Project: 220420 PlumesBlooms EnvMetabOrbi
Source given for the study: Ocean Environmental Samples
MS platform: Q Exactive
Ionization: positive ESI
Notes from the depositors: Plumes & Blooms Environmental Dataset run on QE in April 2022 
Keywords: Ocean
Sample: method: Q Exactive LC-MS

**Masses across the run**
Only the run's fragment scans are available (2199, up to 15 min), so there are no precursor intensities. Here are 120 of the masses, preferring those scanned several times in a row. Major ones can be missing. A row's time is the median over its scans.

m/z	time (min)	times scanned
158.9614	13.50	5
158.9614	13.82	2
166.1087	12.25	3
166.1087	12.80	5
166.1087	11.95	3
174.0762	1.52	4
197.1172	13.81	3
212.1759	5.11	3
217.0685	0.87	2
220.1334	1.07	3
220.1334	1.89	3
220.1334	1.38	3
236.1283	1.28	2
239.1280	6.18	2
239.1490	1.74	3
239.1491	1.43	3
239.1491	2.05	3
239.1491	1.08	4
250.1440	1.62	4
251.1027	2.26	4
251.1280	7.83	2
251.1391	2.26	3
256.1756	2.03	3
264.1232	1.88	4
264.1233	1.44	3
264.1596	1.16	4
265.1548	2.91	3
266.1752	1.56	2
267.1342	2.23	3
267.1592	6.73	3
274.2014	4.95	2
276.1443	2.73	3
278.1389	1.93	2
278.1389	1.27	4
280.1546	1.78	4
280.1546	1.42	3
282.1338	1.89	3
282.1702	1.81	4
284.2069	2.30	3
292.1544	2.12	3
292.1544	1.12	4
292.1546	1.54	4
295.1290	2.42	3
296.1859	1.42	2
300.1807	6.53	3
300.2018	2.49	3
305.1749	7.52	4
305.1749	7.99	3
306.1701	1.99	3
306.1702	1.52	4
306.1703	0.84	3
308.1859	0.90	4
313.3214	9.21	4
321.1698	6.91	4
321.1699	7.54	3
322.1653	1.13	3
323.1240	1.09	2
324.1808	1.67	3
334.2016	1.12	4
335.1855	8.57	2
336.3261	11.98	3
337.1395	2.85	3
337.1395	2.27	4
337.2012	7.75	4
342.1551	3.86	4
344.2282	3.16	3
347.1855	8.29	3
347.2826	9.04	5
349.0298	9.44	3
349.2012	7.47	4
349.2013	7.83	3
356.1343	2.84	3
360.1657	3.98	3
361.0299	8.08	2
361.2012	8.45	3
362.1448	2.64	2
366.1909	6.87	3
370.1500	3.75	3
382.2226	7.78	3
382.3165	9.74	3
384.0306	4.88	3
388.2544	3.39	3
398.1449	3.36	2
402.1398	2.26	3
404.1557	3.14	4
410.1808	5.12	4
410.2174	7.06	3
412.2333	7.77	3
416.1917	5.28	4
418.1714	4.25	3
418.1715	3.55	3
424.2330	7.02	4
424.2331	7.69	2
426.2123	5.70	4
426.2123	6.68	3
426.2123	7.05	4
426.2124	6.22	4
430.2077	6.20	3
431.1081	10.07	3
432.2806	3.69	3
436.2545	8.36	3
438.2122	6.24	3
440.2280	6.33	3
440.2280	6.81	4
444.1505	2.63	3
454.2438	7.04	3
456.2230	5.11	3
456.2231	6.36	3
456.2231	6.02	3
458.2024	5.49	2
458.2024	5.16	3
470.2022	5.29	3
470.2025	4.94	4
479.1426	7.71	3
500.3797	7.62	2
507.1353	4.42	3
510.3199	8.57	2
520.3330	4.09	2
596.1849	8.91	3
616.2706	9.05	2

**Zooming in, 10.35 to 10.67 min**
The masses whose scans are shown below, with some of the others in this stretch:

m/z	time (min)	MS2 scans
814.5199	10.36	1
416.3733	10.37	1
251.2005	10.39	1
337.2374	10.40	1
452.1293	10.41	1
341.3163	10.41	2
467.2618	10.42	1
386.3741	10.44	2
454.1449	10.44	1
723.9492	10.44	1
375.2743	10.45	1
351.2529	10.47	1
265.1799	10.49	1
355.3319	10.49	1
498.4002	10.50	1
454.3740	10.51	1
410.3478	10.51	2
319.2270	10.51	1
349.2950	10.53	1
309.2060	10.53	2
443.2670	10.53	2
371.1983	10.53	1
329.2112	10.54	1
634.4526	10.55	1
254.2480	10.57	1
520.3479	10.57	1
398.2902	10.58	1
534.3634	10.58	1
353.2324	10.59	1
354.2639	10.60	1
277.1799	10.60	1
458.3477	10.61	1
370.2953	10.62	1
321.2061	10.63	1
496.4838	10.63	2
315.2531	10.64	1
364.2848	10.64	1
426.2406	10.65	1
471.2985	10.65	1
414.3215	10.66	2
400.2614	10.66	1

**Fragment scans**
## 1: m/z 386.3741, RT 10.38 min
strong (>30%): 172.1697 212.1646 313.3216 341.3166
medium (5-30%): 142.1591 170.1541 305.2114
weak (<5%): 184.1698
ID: Ion formula probably C22H48N3O2+. (p = 0.85).
Peak formulas, by exact mass:
341.3166: C20H41N2O2+ (C2H7N lost)
313.3216: C19H41N2O+ (C3H7NO lost)
212.1646: C12H22NO2+
172.1697: C10H22NO+
170.1541: C10H20NO+
142.1591: C9H20N+

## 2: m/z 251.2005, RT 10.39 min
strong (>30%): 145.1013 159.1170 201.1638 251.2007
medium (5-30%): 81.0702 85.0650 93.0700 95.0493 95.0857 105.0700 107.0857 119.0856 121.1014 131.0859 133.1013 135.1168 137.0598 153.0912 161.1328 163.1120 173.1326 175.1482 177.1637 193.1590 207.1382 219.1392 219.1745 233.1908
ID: Ion formula C16H27O2+; adduct and structure open. (p = 1.00).
Peak formulas, by exact mass:
251.2007: precursor
233.1908: C16H25O+ (H2O lost)
219.1745: C15H23O+ (CH4O lost)
207.1382: C13H19O2+ (C3H8 lost)
201.1638: C15H21+
193.1590: C13H21O+ (C3H6O lost)
177.1637: C13H21+ (C3H6O2 lost)
175.1482: C13H19+ (C3H8O2 lost)
173.1326: C13H17+
163.1120: C11H15O+ (C5H12O lost)
161.1328: C12H17+ (C4H10O2 lost)
153.0912: C9H13O2+ (C7H14 lost)
137.0598: C8H9O2+ (C8H18 lost)
135.1168: C10H15+ (C6H12O2 lost)
133.1013: C10H13+ (C6H14O2 lost)
131.0859: C10H11+
121.1014: C9H13+ (C7H14O2 lost)
119.0856: C9H11+ (C7H16O2 lost)
107.0857: C8H11+ (C8H16O2 lost)
105.0700: C8H9+ (C8H18O2 lost)
95.0857: C7H11+ (C9H16O2 lost)
95.0493: C6H7O+ (C10H20O lost)
93.0700: C7H9+ (C9H18O2 lost)
85.0650: C5H9O+ (C11H18O lost)
81.0702: C6H9+ (C10H18O2 lost)

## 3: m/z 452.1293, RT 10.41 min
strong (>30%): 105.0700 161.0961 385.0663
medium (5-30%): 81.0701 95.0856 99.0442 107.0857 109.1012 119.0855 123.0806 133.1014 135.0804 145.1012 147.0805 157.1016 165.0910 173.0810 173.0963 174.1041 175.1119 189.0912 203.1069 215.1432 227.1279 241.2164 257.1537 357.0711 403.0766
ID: By mass alone: 173.0810 C8H13O4+, 157.1016 C12H13+, 145.1012 C11H13+, 135.0804 C9H11O+, 133.1014 C10H13+, 123.0806 C8H11O+, 119.0855 C9H11+, 109.1012 C8H13+, 107.0857 C8H11+, 105.0700 C8H9+, 99.0442 C5H7O2+, 95.0856 C7H11+, 81.0701 C6H9+. Ranked ion formulas (unconfirmed): C28H19FNO4+ 0.14.

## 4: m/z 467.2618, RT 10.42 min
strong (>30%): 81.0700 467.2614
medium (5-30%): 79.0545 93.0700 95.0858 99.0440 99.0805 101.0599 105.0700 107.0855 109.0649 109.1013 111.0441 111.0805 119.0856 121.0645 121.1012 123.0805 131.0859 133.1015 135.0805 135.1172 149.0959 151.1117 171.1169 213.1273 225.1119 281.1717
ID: Ion formula probably C23H40NaO8+. The call may need more than this one scan. (p = 0.70).
Peak formulas, by exact mass:
467.2614: precursor
281.1717: C14H26NaO4+ (C9H14O4 lost)
225.1119: C12H17O4+
213.1273: C15H17O+
171.1169: C13H15+
151.1117: C10H15O+
149.0959: C10H13O+
135.1172: C10H15+
135.0805: C9H11O+
133.1015: C10H13+
131.0859: C10H11+
123.0805: C8H11O+
121.1012: C9H13+
121.0645: C8H9O+
119.0856: C9H11+
111.0805: C7H11O+
111.0441: C6H7O2+
109.1013: C8H13+
109.0649: C7H9O+
107.0855: C8H11+
105.0700: C8H9+
101.0599: C5H9O2+
99.0805: C6H11O+
99.0440: C5H7O2+
95.0858: C7H11+
93.0700: C7H9+
81.0700: C6H9+
79.0545: C6H7+

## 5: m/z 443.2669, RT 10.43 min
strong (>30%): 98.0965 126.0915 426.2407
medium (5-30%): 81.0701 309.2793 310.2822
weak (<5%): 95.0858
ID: Mass differences fit NH3 to 426.2407. By mass alone: 126.0915 C7H12NO+, 98.0965 C6H12N+, 81.0701 C6H9+. Ranked ion formulas (unconfirmed): C22H40N2O5P+ 0.40; C27H36N2NaO2+ 0.16; C23H40ClN2O4+ 0.13.

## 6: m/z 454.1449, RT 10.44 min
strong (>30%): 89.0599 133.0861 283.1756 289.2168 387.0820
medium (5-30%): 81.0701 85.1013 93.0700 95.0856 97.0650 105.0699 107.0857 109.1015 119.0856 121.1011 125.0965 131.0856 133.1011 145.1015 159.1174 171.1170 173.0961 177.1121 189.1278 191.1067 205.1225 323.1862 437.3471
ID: By mass alone: 171.1170 C13H15+, 159.1174 C12H15+, 145.1015 C11H13+, 133.1011 C10H13+, 133.0861 C6H13O3+, 131.0856 C10H11+, 125.0965 C8H13O+, 121.1011 C9H13+, 119.0856 C9H11+, 109.1015 C8H13+, 107.0857 C8H11+, 105.0699 C8H9+, 97.0650 C6H9O+, 95.0856 C7H11+, 93.0700 C7H9+, 89.0599 C4H9O2+, 85.1013 C6H13+, 81.0701 C6H9+. Commonly read as 133.0861 (polyethylene glycol unit), 89.0599 (polyethylene glycol unit), though other structures fit. Ranked ion formulas (unconfirmed): C15H30NNaO11P+ 0.11.

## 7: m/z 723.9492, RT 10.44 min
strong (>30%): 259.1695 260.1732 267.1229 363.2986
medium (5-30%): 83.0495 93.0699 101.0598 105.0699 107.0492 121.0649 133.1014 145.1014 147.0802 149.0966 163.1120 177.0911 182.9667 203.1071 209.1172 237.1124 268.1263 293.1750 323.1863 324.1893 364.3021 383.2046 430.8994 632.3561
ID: By mass alone: 163.1120 C11H15O+, 149.0966 C10H13O+, 147.0802 C10H11O+, 145.1014 C11H13+, 133.1014 C10H13+, 121.0649 C8H9O+, 107.0492 C7H7O+, 105.0699 C8H9+, 101.0598 C5H9O2+, 93.0699 C7H9+, 83.0495 C5H7O+.

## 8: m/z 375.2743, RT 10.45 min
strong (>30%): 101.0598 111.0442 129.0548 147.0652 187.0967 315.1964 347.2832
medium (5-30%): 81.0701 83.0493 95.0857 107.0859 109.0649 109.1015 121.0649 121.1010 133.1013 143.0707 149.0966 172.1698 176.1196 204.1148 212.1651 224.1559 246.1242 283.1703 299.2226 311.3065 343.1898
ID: Ion formula probably C20H39O6+. (p = 0.57).
Peak formulas, by exact mass:
299.2226: C17H31O4+ (C3H8O2 lost)
204.1148: C13H16O2+•
187.0967: C9H15O4+ (C11H24O2 lost)
176.1196: C12H16O+•
149.0966: C10H13O+
147.0652: C6H11O4+
143.0707: C7H11O3+
133.1013: C10H13+
129.0548: C6H9O3+
121.1010: C9H13+
121.0649: C8H9O+
111.0442: C6H7O2+
109.1015: C8H13+
109.0649: C7H9O+
107.0859: C8H11+
101.0598: C5H9O2+
95.0857: C7H11+
83.0493: C5H7O+
81.0701: C6H9+

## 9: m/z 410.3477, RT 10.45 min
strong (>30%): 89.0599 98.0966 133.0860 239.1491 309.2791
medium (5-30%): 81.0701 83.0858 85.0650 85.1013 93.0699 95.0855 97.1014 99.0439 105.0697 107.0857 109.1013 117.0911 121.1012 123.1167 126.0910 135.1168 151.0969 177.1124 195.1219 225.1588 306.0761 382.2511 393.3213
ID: Ion formula C21H48NO6+; adduct and structure open. (p = 1.00). Likely class: Organooxygen compounds.
Peak formulas, by exact mass:
393.3213: C21H45O6+ (NH3 lost)
309.2791: C20H37O2+
239.1491: C10H23O6+ (C11H25N lost)
195.1219: C8H19O5+
151.0969: C6H15O4+
135.1168: C10H15+
123.1167: C9H15+
121.1012: C9H13+
117.0911: C6H13O2+
109.1013: C8H13+
107.0857: C8H11+
105.0697: C8H9+
99.0439: C5H7O2+
97.1014: C7H13+
95.0855: C7H11+
93.0699: C7H9+
85.1013: C6H13+
85.0650: C5H9O+
83.0858: C6H11+
81.0701: C6H9+

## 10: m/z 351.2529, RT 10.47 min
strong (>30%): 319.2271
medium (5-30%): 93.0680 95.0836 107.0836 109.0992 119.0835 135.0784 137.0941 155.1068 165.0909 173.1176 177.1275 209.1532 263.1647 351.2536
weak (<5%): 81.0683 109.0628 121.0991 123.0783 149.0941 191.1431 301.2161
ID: Likely formula C21H34O4 ([M+H]+, ion C21H35O4+). (p = 0.79).
Peak formulas, by exact mass:
351.2536: precursor
319.2271: C20H31O3+ (CH4O lost)
301.2161: C20H29O2+
263.1647: C16H23O3+ (C5H12O lost)
209.1532: C13H21O2+ (C8H14O2 lost)
177.1275: C12H17O+ (C9H18O3 lost)
173.1176: C9H17O3+ (C12H18O lost)
165.0909: C10H13O2+ (C11H22O2 lost)
155.1068: C9H15O2+ (C12H20O2 lost)

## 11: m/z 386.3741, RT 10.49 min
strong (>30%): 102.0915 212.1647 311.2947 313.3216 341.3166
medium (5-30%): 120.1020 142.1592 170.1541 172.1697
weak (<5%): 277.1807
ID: Ion formula probably C22H48N3O2+. (p = 0.85).
Peak formulas, by exact mass:
341.3166: C20H41N2O2+ (C2H7N lost)
313.3216: C19H41N2O+ (C3H7NO lost)
311.2947: C20H39O2+ (C2H9N3 lost)
212.1647: C12H22NO2+
172.1697: C10H22NO+
170.1541: C10H20NO+
142.1592: C9H20N+
120.1020: C5H14NO2+
102.0915: C5H12NO+

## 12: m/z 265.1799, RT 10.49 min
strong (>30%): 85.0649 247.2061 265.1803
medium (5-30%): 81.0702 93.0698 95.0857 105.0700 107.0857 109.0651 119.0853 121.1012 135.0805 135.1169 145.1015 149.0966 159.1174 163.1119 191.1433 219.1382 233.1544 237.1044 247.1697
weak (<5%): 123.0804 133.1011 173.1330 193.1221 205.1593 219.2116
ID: Ion formula C16H25O3+; adduct and structure open. (p = 1.00).
Peak formulas, by exact mass:
265.1803: precursor
247.1697: C16H23O2+ (H2O lost)
233.1544: C15H21O2+ (CH4O lost)
219.1382: C14H19O2+ (C2H6O lost)
205.1593: C14H21O+ (C2H4O2 lost)
193.1221: C12H17O2+ (C4H8O lost)
191.1433: C13H19O+ (C3H6O2 lost)
173.1330: C13H17+ (C3H8O3 lost)
163.1119: C11H15O+ (C5H10O2 lost)
159.1174: C12H15+ (C4H10O3 lost)
149.0966: C10H13O+ (C6H12O2 lost)
145.1015: C11H13+ (C5H12O3 lost)
135.1169: C10H15+ (C6H10O3 lost)
135.0805: C9H11O+ (C7H14O2 lost)
133.1011: C10H13+ (C6H12O3 lost)
123.0804: C8H11O+ (C8H14O2 lost)
121.1012: C9H13+ (C7H12O3 lost)
119.0853: C9H11+ (C7H14O3 lost)
109.0651: C7H9O+ (C9H16O2 lost)
107.0857: C8H11+ (C8H14O3 lost)
105.0700: C8H9+ (C8H16O3 lost)
95.0857: C7H11+ (C9H14O3 lost)
93.0698: C7H9+ (C9H16O3 lost)
85.0649: C5H9O+ (C11H16O2 lost)
81.0702: C6H9+ (C10H16O3 lost)

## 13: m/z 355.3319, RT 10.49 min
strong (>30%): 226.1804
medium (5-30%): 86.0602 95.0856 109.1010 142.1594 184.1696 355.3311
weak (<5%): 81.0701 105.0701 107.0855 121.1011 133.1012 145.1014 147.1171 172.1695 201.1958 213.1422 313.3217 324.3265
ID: Likely formula C21H42N2O2 ([M+H]+, ion C21H43N2O2+). (p = 0.88). Likely class: Carboxylic acids and derivatives.
Peak formulas, by exact mass:
355.3311: precursor
313.3217: C19H41N2O+ (C2H2O lost)
226.1804: C13H24NO2+ (C8H19N lost)
184.1696: C11H22NO+ (C10H21NO lost)
172.1695: C10H22NO+ (C11H21NO lost)
142.1594: C9H20N+
109.1010: C8H13+
95.0856: C7H11+
86.0602: C4H8NO+
81.0701: C6H9+

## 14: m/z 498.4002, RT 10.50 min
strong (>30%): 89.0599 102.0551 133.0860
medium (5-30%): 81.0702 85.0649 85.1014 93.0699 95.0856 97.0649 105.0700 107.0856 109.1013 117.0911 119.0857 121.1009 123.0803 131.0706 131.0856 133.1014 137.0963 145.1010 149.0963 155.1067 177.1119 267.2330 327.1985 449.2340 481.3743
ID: Ion formula C25H56NO8+; adduct and structure open. (p = 1.00). Likely class: Organooxygen compounds.
Peak formulas, by exact mass:
481.3743: C25H53O8+ (NH3 lost)
267.2330: C17H31O2+
177.1119: C8H17O4+
155.1067: C9H15O2+
149.0963: C10H13O+
145.1010: C11H13+
137.0963: C9H13O+
133.1014: C10H13+
133.0860: C6H13O3+
131.0856: C10H11+
131.0706: C6H11O3+
123.0803: C8H11O+
121.1009: C9H13+
119.0857: C9H11+
117.0911: C6H13O2+
109.1013: C8H13+
107.0856: C8H11+
105.0700: C8H9+
97.0649: C6H9O+
95.0856: C7H11+
93.0699: C7H9+
89.0599: C4H9O2+
85.1014: C6H13+
85.0649: C5H9O+
81.0702: C6H9+

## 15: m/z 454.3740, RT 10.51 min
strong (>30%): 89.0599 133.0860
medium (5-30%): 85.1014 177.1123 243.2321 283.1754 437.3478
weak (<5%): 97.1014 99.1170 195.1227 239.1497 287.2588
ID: [M+NH4]+ of C23H48O7; a weak lead is CCCCCCCCCCCOCCOCCOCCOCCOCCOCCO or something close to it. (p = 0.66). Likely class: Organooxygen compounds.
Peak formulas, by exact mass:
437.3478: C23H49O7+ (NH3 lost)
283.1754: C12H27O7+ (C11H25N lost)
243.2321: C15H31O2+
239.1497: C10H23O6+
177.1123: C8H17O4+
133.0860: C6H13O3+
89.0599: C4H9O2+
85.1014: C6H13+

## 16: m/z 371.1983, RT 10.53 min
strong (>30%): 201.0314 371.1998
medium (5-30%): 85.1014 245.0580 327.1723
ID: By mass alone: 85.1014 C6H13+. Ranked ion formulas (unconfirmed): C19H32O5P+ 0.33.

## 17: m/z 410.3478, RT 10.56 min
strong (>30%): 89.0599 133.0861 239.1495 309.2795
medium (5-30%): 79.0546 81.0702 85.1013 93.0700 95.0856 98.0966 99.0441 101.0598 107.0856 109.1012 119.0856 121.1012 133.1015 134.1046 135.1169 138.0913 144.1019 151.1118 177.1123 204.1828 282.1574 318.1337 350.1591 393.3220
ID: [M+NH4]+ of C21H44O6; a weak lead is 2-[2-[2-[2-(2-undecoxyethoxy)ethoxy]ethoxy]ethoxy]ethanol, CCCCCCCCCCCOCCOCCOCCOCCOCCO or something close to it. (p = 0.51). Likely class: Organooxygen compounds.
Peak formulas, by exact mass:
393.3220: C21H45O6+ (NH3 lost)
309.2795: C20H37O2+
239.1495: C10H23O6+ (C11H25N lost)
151.1118: C10H15O+
135.1169: C10H15+
133.1015: C10H13+
121.1012: C9H13+
119.0856: C9H11+
109.1012: C8H13+
107.0856: C8H11+
101.0598: C5H9O2+
99.0441: C5H7O2+
95.0856: C7H11+
93.0700: C7H9+
85.1013: C6H13+
81.0702: C6H9+
79.0546: C6H7+
Ranked candidates for C21H44O6 [M+NH4]+:
2-[2-[2-[2-(2-undecoxyethoxy)ethoxy]ethoxy]ethoxy]ethanol, CCCCCCCCCCCOCCOCCOCCOCCOCCO 0.33
none of these 0.67

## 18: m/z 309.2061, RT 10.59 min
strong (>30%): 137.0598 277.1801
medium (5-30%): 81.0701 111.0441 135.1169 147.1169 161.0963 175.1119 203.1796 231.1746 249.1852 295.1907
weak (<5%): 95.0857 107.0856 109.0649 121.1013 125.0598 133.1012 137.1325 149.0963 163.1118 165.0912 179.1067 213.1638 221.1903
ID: Likely formula C18H28O4 ([M+H]+, ion C18H29O4+). (p = 0.80).
Peak formulas, by exact mass:
295.1907: C17H27O4+ (CH2 lost)
277.1801: C17H25O3+ (CH4O lost)
249.1852: C16H25O2+ (C2H4O2 lost)
231.1746: C16H23O+ (C2H6O3 lost)
213.1638: C16H21+
203.1796: C15H23+ (C3H6O4 lost)
175.1119: C12H15O+ (C6H14O3 lost)
165.0912: C10H13O2+ (C8H16O2 lost)
161.0963: C11H13O+ (C7H16O3 lost)
149.0963: C10H13O+ (C8H16O3 lost)
147.1169: C11H15+ (C7H14O4 lost)
137.0598: C8H9O2+ (C10H20O2 lost)
135.1169: C10H15+ (C8H14O4 lost)
121.1013: C9H13+ (C9H16O4 lost)
111.0441: C6H7O2+ (C12H22O2 lost)
95.0857: C7H11+
81.0701: C6H9+

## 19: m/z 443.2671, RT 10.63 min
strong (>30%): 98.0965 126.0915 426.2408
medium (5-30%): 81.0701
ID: Mass differences fit NH3 to 426.2408. Ranked ion formulas (unconfirmed): C27H36N2NaO2+ 0.59; C23H40ClN2O4+ 0.09. If right, neutral C27H36N2O2, [M+Na]+. If C27H36N2NaO2+: peaks explained: 426.2408 C27H33NNaO2+, 126.0915 C7H12NO+, 98.0965 C6H12N+, 81.0701 C6H9+.

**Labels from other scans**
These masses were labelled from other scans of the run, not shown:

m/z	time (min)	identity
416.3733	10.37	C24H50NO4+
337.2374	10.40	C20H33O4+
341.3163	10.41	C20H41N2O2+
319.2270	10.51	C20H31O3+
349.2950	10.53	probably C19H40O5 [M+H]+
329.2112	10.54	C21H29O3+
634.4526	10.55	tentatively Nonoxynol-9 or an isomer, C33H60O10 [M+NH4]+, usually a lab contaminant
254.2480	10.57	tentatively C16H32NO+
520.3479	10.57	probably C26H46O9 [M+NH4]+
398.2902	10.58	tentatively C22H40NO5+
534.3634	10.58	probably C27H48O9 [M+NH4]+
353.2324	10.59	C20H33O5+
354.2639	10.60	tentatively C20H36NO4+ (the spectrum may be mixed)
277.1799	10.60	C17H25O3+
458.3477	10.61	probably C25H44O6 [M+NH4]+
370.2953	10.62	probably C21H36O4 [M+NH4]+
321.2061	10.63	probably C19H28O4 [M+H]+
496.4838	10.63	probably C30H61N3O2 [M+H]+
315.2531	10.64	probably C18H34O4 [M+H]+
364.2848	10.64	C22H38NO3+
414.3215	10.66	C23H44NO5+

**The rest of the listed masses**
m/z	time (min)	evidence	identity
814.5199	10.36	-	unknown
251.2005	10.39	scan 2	C16H27O2+
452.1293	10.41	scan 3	unknown
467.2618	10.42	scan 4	tentatively C23H40NaO8+
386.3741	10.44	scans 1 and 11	tentatively C22H48N3O2+
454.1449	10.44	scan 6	unknown
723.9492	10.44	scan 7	unknown
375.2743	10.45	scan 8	tentatively C20H39O6+
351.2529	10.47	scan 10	probably C21H34O4 [M+H]+
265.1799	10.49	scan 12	C16H25O3+
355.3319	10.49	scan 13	probably C21H42N2O2 [M+H]+
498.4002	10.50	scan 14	C25H56NO8+
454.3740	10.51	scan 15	tentatively CCCCCCCCCCCOCCOCCOCCOCCOCCOCCO or an isomer, C23H48O7 [M+NH4]+, usually a lab contaminant
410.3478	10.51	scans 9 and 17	tentatively 2-[2-[2-[2-(2-undecoxyethoxy)ethoxy]ethoxy]ethoxy]ethanol or an isomer, C21H44O6 [M+NH4]+, usually a lab contaminant
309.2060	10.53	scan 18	probably C18H28O4 [M+H]+
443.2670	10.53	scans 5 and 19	unknown
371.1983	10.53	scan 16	unknown
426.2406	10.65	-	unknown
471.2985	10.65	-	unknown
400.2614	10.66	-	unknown